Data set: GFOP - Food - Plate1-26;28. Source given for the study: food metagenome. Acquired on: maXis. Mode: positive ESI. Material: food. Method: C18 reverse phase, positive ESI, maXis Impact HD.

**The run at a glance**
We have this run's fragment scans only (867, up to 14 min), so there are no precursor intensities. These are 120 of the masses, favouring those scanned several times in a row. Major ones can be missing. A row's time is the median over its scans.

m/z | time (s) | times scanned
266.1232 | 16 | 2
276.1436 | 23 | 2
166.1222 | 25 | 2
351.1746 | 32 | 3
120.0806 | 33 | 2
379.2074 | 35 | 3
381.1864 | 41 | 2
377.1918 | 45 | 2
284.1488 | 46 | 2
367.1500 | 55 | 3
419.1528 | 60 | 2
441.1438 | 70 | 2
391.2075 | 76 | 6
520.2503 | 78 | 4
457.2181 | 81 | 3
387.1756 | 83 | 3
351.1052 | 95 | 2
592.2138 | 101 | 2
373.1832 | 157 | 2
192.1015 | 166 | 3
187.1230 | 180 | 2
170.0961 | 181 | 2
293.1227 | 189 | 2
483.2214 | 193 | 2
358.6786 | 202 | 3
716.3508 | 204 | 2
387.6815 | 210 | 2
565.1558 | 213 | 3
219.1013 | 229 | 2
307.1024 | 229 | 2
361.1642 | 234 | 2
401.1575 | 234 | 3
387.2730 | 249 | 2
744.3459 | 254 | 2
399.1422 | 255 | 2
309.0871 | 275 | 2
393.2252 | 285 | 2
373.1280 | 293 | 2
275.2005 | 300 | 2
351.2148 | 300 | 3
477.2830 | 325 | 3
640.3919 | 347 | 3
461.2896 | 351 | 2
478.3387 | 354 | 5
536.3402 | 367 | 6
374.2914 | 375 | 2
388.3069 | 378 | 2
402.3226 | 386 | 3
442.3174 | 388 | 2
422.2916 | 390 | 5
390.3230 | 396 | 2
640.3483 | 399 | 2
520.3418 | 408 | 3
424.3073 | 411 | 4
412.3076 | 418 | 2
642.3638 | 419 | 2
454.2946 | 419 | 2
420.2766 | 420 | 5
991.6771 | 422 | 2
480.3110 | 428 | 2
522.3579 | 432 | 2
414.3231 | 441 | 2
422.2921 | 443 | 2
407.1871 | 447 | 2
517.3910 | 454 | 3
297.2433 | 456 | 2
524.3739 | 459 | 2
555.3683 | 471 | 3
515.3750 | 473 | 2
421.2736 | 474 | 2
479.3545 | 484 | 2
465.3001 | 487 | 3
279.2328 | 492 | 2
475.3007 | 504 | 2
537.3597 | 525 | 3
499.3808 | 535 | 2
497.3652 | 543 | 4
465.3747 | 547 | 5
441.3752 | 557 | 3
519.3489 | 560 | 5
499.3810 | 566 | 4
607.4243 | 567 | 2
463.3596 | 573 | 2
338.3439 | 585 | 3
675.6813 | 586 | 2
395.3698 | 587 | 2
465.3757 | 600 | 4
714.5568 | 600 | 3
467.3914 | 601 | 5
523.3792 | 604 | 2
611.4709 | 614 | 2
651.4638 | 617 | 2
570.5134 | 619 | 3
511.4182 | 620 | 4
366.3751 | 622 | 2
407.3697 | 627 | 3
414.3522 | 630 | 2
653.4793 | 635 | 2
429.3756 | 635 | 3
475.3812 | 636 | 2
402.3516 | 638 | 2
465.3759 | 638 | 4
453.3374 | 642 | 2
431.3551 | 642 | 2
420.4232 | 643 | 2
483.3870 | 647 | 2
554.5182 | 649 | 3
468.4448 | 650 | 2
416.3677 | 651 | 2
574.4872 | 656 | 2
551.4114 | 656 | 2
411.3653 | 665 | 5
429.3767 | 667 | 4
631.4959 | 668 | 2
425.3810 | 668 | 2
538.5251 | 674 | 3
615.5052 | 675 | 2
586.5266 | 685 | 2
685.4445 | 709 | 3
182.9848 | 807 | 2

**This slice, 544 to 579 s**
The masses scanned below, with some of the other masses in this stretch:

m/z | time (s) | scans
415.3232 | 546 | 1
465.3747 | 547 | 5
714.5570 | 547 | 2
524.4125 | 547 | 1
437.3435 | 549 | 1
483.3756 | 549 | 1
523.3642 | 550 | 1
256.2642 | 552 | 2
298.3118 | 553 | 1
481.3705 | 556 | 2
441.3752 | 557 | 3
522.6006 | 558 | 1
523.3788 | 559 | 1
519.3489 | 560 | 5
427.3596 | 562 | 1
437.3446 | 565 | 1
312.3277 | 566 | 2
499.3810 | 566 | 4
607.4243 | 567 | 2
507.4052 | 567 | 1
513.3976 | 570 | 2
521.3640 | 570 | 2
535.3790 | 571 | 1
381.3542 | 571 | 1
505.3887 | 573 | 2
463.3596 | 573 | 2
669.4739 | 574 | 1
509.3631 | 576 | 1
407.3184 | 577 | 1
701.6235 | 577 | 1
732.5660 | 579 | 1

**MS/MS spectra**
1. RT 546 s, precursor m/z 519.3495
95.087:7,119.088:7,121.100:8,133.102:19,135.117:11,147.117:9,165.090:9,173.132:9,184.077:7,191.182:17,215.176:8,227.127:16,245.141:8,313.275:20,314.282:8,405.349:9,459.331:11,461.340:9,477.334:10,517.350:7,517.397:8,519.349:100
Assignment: Losses from the precursor: C2H4O2 to 459.331. Fragments with one fitting formula: 95.087 C7H11+. No confident formula. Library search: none.

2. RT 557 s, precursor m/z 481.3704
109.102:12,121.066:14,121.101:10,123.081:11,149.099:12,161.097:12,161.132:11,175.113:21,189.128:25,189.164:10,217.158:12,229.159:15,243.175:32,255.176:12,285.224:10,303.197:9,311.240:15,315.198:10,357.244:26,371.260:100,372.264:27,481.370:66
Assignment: Best ion formula, uncertain: C32H49O3+. Estimated probability 0.83.
Fragment ions: m/z 109.102 C8H13+; m/z 121.066 C8H9O+; m/z 121.101 C9H13+; m/z 123.081 C8H11O+; m/z 161.097 C11H13O+; m/z 161.132 C12H17+; m/z 175.113 C12H15O+; m/z 189.128 C13H17O+; m/z 189.164 C14H21+; m/z 217.158 C15H21O+; m/z 229.159 C16H21O+; m/z 243.175 C17H23O+; m/z 255.176 C18H23O+; m/z 285.224 C20H29O+ (loss of C12H20O2); m/z 303.197 C19H27O3+ (loss of C13H22); m/z 311.240 C22H31O+ (loss of C10H18O2); m/z 315.198 C20H27O3+ (loss of C12H22); m/z 357.244 C23H33O3+ (loss of C9H16); m/z 371.260 C24H35O3+ (loss of C8H14); m/z 481.370 C32H49O3+ (precursor)

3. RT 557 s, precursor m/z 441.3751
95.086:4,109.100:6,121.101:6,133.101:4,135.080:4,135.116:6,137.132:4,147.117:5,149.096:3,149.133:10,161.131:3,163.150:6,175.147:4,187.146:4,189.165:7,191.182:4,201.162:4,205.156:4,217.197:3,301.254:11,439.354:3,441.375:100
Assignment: C30H49O2+; most likely C30H48O2 as [M+H]+. No structure assigned. Estimated probability 0.91. Likely class: Prenol lipids.
Fragment ions: m/z 95.086 C7H11+; m/z 109.100 C8H13+; m/z 121.101 C9H13+; m/z 133.101 C10H13+; m/z 135.080 C9H11O+; m/z 135.116 C10H15+; m/z 137.132 C10H17+; m/z 147.117 C11H15+; m/z 149.096 C10H13O+; m/z 149.133 C11H17+; m/z 161.131 C12H17+; m/z 163.150 C12H19+; m/z 175.147 C13H19+; m/z 187.146 C14H19+; m/z 189.165 C14H21+; m/z 217.197 C16H25+; m/z 301.254 C21H33O+ (loss of C9H16O); m/z 441.375 C30H49O2+ (precursor)

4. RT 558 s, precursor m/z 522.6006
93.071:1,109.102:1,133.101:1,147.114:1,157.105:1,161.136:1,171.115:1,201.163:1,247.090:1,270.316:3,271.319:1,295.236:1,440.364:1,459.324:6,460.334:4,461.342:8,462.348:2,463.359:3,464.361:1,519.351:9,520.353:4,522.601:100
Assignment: Best ion formula, uncertain: C36H76N+. A better scan would help confirm this.

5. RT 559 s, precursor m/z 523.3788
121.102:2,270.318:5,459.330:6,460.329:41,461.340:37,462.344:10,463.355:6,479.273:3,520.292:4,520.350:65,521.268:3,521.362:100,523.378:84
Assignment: Candidate ion formulas, none certain: C34H51O4+ 0.39. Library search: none.

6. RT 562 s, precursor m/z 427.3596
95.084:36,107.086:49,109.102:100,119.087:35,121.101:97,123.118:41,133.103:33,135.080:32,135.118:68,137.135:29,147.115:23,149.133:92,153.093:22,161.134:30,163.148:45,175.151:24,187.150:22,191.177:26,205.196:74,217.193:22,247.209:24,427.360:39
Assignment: Composition C29H47O2+; not identified further. Estimated probability 0.99.
Fragment ions: m/z 95.084 C7H11+; m/z 107.086 C8H11+; m/z 109.102 C8H13+; m/z 119.087 C9H11+; m/z 121.101 C9H13+; m/z 123.118 C9H15+; m/z 133.103 C10H13+; m/z 135.080 C9H11O+; m/z 135.118 C10H15+; m/z 149.133 C11H17+; m/z 153.093 C9H13O2+; m/z 161.134 C12H17+; m/z 163.148 C12H19+; m/z 187.150 C14H19+; m/z 205.196 C15H25+; m/z 427.360 C29H47O2+ (precursor)

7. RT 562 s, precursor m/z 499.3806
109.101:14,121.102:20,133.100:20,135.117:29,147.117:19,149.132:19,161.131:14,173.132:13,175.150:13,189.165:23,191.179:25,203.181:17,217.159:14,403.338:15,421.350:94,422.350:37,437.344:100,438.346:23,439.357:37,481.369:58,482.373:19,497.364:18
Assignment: Composition C32H51O4+; not identified further. Estimated probability 0.98.
Fragment ions: m/z 109.101 C8H13+; m/z 121.102 C9H13+; m/z 133.100 C10H13+; m/z 135.117 C10H15+; m/z 147.117 C11H15+; m/z 149.132 C11H17+; m/z 173.132 C13H17+; m/z 175.150 C13H19+; m/z 189.165 C14H21+; m/z 191.179 C14H23+; m/z 203.181 C15H23+; m/z 217.159 C15H21O+; m/z 403.338 C30H43+; m/z 421.350 C30H45O+ (loss of C2H6O3); m/z 437.344 C30H45O2+ (loss of C2H6O2); m/z 439.357 C30H47O2+ (loss of C2H4O2); m/z 481.369 C32H49O3+ (loss of H2O)

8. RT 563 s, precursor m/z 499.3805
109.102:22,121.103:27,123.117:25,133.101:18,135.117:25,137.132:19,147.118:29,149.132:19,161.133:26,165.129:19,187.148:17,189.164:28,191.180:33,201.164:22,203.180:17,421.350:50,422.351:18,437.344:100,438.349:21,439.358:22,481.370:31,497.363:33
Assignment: Composition C32H51O4+; not identified further. Estimated probability 0.97.
Fragment ions: m/z 109.102 C8H13+; m/z 121.103 C9H13+; m/z 123.117 C9H15+; m/z 133.101 C10H13+; m/z 135.117 C10H15+; m/z 137.132 C10H17+; m/z 147.118 C11H15+; m/z 149.132 C11H17+; m/z 161.133 C12H17+; m/z 165.129 C11H17O+; m/z 187.148 C14H19+; m/z 189.164 C14H21+; m/z 191.180 C14H23+; m/z 201.164 C15H21+; m/z 203.180 C15H23+; m/z 421.350 C30H45O+ (loss of C2H6O3); m/z 437.344 C30H45O2+ (loss of C2H6O2); m/z 439.358 C30H47O2+ (loss of C2H4O2); m/z 481.370 C32H49O3+ (loss of H2O)

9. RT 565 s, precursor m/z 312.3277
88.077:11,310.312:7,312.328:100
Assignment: C20H42NO+; most likely C20H41NO as [M+H]+. No structure assigned. Estimated probability 0.82.
Fragment ions: m/z 88.077 C4H10NO+; m/z 312.328 C20H42NO+ (precursor)
Structure candidates for C20H41NO [M+H]+, most likely first: 4-hexadecylmorpholine, CCCCCCCCCCCCCCCCN1CCOCC1: 0.34; other: 0.66

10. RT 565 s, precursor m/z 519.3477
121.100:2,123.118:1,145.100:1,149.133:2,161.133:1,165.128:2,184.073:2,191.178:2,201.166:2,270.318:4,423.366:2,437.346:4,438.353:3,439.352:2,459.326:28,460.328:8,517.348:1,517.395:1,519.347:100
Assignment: Losses from the precursor: C2H4O2 to 459.326. Fragments with one fitting formula: 123.118 C9H15+. No confident formula. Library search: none.

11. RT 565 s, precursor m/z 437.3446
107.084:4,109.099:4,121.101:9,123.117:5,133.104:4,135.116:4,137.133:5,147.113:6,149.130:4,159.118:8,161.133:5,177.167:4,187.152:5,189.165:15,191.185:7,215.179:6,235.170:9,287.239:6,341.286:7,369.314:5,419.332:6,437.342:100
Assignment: Best ion formula, uncertain: C30H45O2+. Estimated probability 0.79.
Fragment ions: m/z 107.084 C8H11+; m/z 121.101 C9H13+; m/z 123.117 C9H15+; m/z 135.116 C10H15+; m/z 137.133 C10H17+; m/z 159.118 C12H15+; m/z 161.133 C12H17+; m/z 189.165 C14H21+; m/z 215.179 C16H23+; m/z 235.170 C15H23O2+; m/z 287.239 C20H31O+ (loss of C10H14O); m/z 341.286 C24H37O+ (loss of C6H8O); m/z 369.314 C26H41O+ (loss of C4H4O); m/z 419.332 C30H43O+ (loss of H2O); m/z 437.342 C30H45O2+ (precursor)

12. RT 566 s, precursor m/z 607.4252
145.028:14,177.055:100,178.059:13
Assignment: Composition C35H59O8+; not identified further. Estimated probability 0.99. Likely class: Cinnamic acids and derivatives.
Fragment ions: m/z 145.028 C9H5O2+; m/z 177.055 C10H9O3+

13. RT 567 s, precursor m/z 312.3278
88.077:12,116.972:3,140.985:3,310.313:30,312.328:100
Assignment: Composition C20H42NO+; not identified further. A better scan would help confirm this.

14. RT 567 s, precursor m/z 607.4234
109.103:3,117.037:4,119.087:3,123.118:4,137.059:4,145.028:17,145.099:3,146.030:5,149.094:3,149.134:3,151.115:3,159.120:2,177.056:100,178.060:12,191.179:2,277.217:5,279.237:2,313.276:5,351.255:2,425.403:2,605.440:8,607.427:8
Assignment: C35H59O8+; most likely C35H58O8 as [M+H]+. No structure assigned. Estimated probability 0.95.
Fragment ions: m/z 123.118 C9H15+; m/z 145.028 C9H5O2+; m/z 177.056 C10H9O3+; m/z 277.217 C18H29O2+; m/z 313.276 C19H37O3+; m/z 607.427 C35H59O8+ (precursor)
Structure candidates for C35H58O8 [M+H]+, most likely first: COc1cc(C=CC(=O)OCCCCCCCCCCCCCCCCCCCCCC(=O)OCC(O)CO)ccc1O (in silico): 0.18; other: 0.82

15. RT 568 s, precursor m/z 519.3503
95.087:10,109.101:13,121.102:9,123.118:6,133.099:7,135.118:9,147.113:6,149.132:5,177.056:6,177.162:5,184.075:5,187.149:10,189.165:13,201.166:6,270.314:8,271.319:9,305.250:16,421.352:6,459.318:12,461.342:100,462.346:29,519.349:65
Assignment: Fragments with one fitting formula: 135.118 C10H15+, 123.118 C9H15+, 121.102 C9H13+, 95.087 C7H11+. No confident formula. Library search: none.

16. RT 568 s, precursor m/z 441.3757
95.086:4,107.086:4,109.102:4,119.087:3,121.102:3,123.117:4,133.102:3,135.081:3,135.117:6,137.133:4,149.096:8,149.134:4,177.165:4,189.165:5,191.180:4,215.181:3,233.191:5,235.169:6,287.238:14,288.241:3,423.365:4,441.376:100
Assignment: C30H48O2, [M+H]+: 11-oxo-alpha-amyrin or an isomer (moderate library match). CC1CCC2(C)CCC3(C)C(=CC(=O)C4C5(C)CCC(O)C(C)(C)C5CCC43C)C2C1C. Class: Prenol lipids.
Fragment ions: m/z 95.086 C7H11+; m/z 107.086 C8H11+; m/z 109.102 C8H13+; m/z 119.087 C9H11+; m/z 121.102 C9H13+; m/z 123.117 C9H15+; m/z 133.102 C10H13+; m/z 135.081 C9H11O+; m/z 135.117 C10H15+; m/z 137.133 C10H17+; m/z 149.096 C10H13O+; m/z 149.134 C11H17+; m/z 177.165 C13H21+; m/z 189.165 C14H21+; m/z 191.180 C14H23+; m/z 215.181 C16H23+; m/z 233.191 C16H25O+; m/z 235.169 C15H23O2+; m/z 287.238 C20H31O+ (loss of C10H18O); m/z 423.365 C30H47O+ (loss of H2O); m/z 441.376 C30H49O2+ (precursor)

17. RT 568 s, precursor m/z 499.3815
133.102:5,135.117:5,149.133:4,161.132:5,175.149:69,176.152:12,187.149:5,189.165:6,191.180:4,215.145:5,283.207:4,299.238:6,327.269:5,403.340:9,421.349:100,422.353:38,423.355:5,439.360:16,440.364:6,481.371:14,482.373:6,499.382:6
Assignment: Composition C32H51O4+; not identified further. Estimated probability 1.00.
Fragment ions: m/z 133.102 C10H13+; m/z 135.117 C10H15+; m/z 161.132 C12H17+; m/z 175.149 C13H19+; m/z 187.149 C14H19+; m/z 189.165 C14H21+; m/z 215.145 C15H19O+; m/z 283.207 C20H27O+; m/z 299.238 C21H31O+; m/z 327.269 C23H35O+ (loss of C9H16O3); m/z 403.340 C30H43+; m/z 421.349 C30H45O+ (loss of C2H6O3); m/z 439.360 C30H47O2+ (loss of C2H4O2); m/z 481.371 C32H49O3+ (loss of H2O); m/z 499.382 C32H51O4+ (precursor)

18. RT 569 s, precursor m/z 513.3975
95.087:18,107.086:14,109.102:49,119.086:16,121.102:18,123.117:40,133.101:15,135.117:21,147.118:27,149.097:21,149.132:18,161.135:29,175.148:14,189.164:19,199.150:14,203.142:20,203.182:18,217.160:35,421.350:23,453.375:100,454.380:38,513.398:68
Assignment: Composition C33H53O4+; not identified further. Estimated probability 0.96.
Fragment ions: m/z 95.087 C7H11+; m/z 107.086 C8H11+; m/z 109.102 C8H13+; m/z 119.086 C9H11+; m/z 121.102 C9H13+; m/z 123.117 C9H15+; m/z 133.101 C10H13+; m/z 135.117 C10H15+; m/z 147.118 C11H15+; m/z 149.097 C10H13O+; m/z 149.132 C11H17+; m/z 175.148 C13H19+; m/z 189.164 C14H21+; m/z 199.150 C15H19+; m/z 203.142 C14H19O+; m/z 203.182 C15H23+; m/z 217.160 C15H21O+; m/z 421.350 C30H45O+ (loss of C3H8O3); m/z 453.375 C31H49O2+ (loss of C2H4O2); m/z 513.398 C33H53O4+ (precursor)

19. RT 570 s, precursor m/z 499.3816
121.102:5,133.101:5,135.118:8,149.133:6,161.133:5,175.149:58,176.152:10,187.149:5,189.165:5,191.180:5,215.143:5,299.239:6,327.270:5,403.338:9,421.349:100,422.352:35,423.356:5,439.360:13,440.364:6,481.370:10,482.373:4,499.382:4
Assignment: Composition C32H51O4+; not identified further. Estimated probability 1.00.
Fragment ions: m/z 121.102 C9H13+; m/z 133.101 C10H13+; m/z 135.118 C10H15+; m/z 149.133 C11H17+; m/z 161.133 C12H17+; m/z 175.149 C13H19+; m/z 187.149 C14H19+; m/z 189.165 C14H21+; m/z 191.180 C14H23+; m/z 215.143 C15H19O+; m/z 299.239 C21H31O+; m/z 327.270 C23H35O+ (loss of C9H16O3); m/z 403.338 C30H43+; m/z 421.349 C30H45O+ (loss of C2H6O3); m/z 439.360 C30H47O2+ (loss of C2H4O2); m/z 481.370 C32H49O3+ (loss of H2O); m/z 499.382 C32H51O4+ (precursor)

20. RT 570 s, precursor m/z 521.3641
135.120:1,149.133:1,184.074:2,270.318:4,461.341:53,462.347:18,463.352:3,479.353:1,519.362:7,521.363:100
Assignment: C32H50NaO4+; most likely C32H50O4 as [M+Na]+. No structure assigned. Estimated probability 0.77.

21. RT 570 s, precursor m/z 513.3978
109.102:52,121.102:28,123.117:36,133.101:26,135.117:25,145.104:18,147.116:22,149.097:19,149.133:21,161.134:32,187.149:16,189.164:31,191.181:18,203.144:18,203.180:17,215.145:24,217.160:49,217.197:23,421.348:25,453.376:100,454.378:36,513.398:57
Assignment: Composition C33H53O4+; not identified further. Estimated probability 0.96.
Fragment ions: m/z 109.102 C8H13+; m/z 121.102 C9H13+; m/z 123.117 C9H15+; m/z 133.101 C10H13+; m/z 135.117 C10H15+; m/z 147.116 C11H15+; m/z 149.097 C10H13O+; m/z 149.133 C11H17+; m/z 161.134 C12H17+; m/z 187.149 C14H19+; m/z 189.164 C14H21+; m/z 191.181 C14H23+; m/z 203.144 C14H19O+; m/z 203.180 C15H23+; m/z 215.145 C15H19O+; m/z 217.160 C15H21O+; m/z 217.197 C16H25+; m/z 421.348 C30H45O+ (loss of C3H8O3); m/z 453.376 C31H49O2+ (loss of C2H4O2); m/z 513.398 C33H53O4+ (precursor)

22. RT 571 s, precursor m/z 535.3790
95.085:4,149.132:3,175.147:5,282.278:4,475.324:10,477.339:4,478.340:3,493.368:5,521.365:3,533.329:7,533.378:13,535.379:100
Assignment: C33H52NaO4+; most likely C33H52O4 as [M+Na]+. No structure assigned. This ion alone may not settle the call. Estimated probability 0.77.
Fragment ions: m/z 95.085 C7H11+; m/z 475.324 C30H44NaO3+ (loss of C3H8O); m/z 521.365 C32H50NaO4+ (loss of CH2); m/z 535.379 C33H52NaO4+ (precursor)

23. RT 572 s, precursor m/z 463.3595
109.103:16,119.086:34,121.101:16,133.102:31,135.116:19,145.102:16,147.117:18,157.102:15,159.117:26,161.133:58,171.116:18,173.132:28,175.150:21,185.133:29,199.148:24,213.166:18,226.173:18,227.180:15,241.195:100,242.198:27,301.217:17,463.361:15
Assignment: Tentatively 11-oxo-alpha-amyrin, CC1CCC2(C)CCC3(C)C(=CC(=O)C4C5(C)CCC(O)C(C)(C)C5CCC43C)C2C1C (C30H48O2, [M+Na]+). This ion alone may not settle the call. Estimated probability 0.53.
Fragment ions: m/z 109.103 C8H13+; m/z 119.086 C9H11+; m/z 121.101 C9H13+; m/z 133.102 C10H13+; m/z 145.102 C11H13+; m/z 147.117 C11H15+; m/z 157.102 C12H13+; m/z 159.117 C12H15+; m/z 161.133 C12H17+; m/z 173.132 C13H17+; m/z 175.150 C13H19+; m/z 185.133 C14H17+; m/z 213.166 C16H21+

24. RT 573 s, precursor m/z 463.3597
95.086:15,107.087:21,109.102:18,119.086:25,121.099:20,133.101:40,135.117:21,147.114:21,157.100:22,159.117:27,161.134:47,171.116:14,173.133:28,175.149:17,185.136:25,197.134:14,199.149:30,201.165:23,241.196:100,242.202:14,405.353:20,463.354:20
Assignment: Formula only (level 4): ion C32H47O2+; adduct uncertain.
Fragment ions: m/z 95.086 C7H11+; m/z 107.087 C8H11+; m/z 109.102 C8H13+; m/z 119.086 C9H11+; m/z 121.099 C9H13+; m/z 133.101 C10H13+; m/z 135.117 C10H15+; m/z 157.100 C12H13+; m/z 159.117 C12H15+; m/z 161.134 C12H17+; m/z 171.116 C13H15+; m/z 173.133 C13H17+; m/z 175.149 C13H19+; m/z 197.134 C15H17+; m/z 199.149 C15H19+; m/z 201.165 C15H21+; m/z 241.196 C18H25+; m/z 405.353 C30H45+ (loss of C2H2O2); m/z 463.354 C32H47O2+ (precursor)

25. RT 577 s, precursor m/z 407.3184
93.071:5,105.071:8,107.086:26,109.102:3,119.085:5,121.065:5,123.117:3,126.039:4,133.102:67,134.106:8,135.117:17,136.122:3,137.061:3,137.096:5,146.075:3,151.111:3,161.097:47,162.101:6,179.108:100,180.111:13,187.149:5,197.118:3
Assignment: C25H43O4+; most likely C25H42O4 as [M+H]+. No structure assigned. Estimated probability 0.90.
Fragment ions: m/z 93.071 C7H9+; m/z 105.071 C8H9+; m/z 107.086 C8H11+; m/z 119.085 C9H11+; m/z 121.065 C8H9O+; m/z 133.102 C10H13+; m/z 135.117 C10H15+; m/z 137.096 C9H13O+; m/z 161.097 C11H13O+; m/z 179.108 C11H15O2+; m/z 187.149 C14H19+
Structure candidates for C25H42O4 [M+H]+, most likely first: CCCCCCCCCCCCCC(=O)OC1CC(C)(C)C2=CC(=O)OC2(C)C1 (in silico): 0.21; other: 0.79

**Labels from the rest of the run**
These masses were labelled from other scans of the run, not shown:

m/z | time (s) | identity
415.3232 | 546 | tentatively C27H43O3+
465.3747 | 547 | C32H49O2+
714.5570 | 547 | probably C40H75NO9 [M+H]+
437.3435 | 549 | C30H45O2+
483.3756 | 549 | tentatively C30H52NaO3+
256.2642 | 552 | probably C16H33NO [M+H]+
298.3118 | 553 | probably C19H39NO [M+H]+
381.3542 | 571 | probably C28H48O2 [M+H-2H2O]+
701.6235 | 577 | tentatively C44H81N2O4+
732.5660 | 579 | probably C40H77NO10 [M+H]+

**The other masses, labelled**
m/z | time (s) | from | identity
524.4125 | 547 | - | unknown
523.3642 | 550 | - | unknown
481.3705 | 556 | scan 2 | tentatively C32H49O3+
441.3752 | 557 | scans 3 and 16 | tentatively 11-oxo-alpha-amyrin or an isomer, C30H48O2 [M+H]+
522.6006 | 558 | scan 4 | tentatively C36H76N+
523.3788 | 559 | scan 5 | unknown
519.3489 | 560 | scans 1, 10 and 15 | unknown
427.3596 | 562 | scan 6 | C29H47O2+
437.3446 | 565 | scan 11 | tentatively C30H45O2+
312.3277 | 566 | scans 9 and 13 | probably C20H41NO [M+H]+
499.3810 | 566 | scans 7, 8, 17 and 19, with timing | probably [M+H]+ of the molecule that gives 521.3640 (C32H50O4)
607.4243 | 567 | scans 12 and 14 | probably C35H58O8 [M+H]+
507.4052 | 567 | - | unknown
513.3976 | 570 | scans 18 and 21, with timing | probably [M+H]+ of the molecule that gives 535.3790 (C33H52O4)
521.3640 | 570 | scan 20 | probably C32H50O4 [M+Na]+
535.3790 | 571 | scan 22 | probably C33H52O4 [M+Na]+
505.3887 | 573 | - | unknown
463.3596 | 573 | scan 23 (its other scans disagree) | tentatively 11-oxo-alpha-amyrin, C30H48O2 [M+Na]+
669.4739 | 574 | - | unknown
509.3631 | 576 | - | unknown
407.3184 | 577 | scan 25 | probably C25H42O4 [M+H]+

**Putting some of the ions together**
- At 570 s, 2 masses probably come from one molecule, C32H50O4: 521.3640 [M+Na]+ and 499.3810 [M+H]+.
- At 571 s, 2 masses probably come from one molecule, C33H52O4: 535.3790 [M+Na]+ and 513.3976 [M+H]+.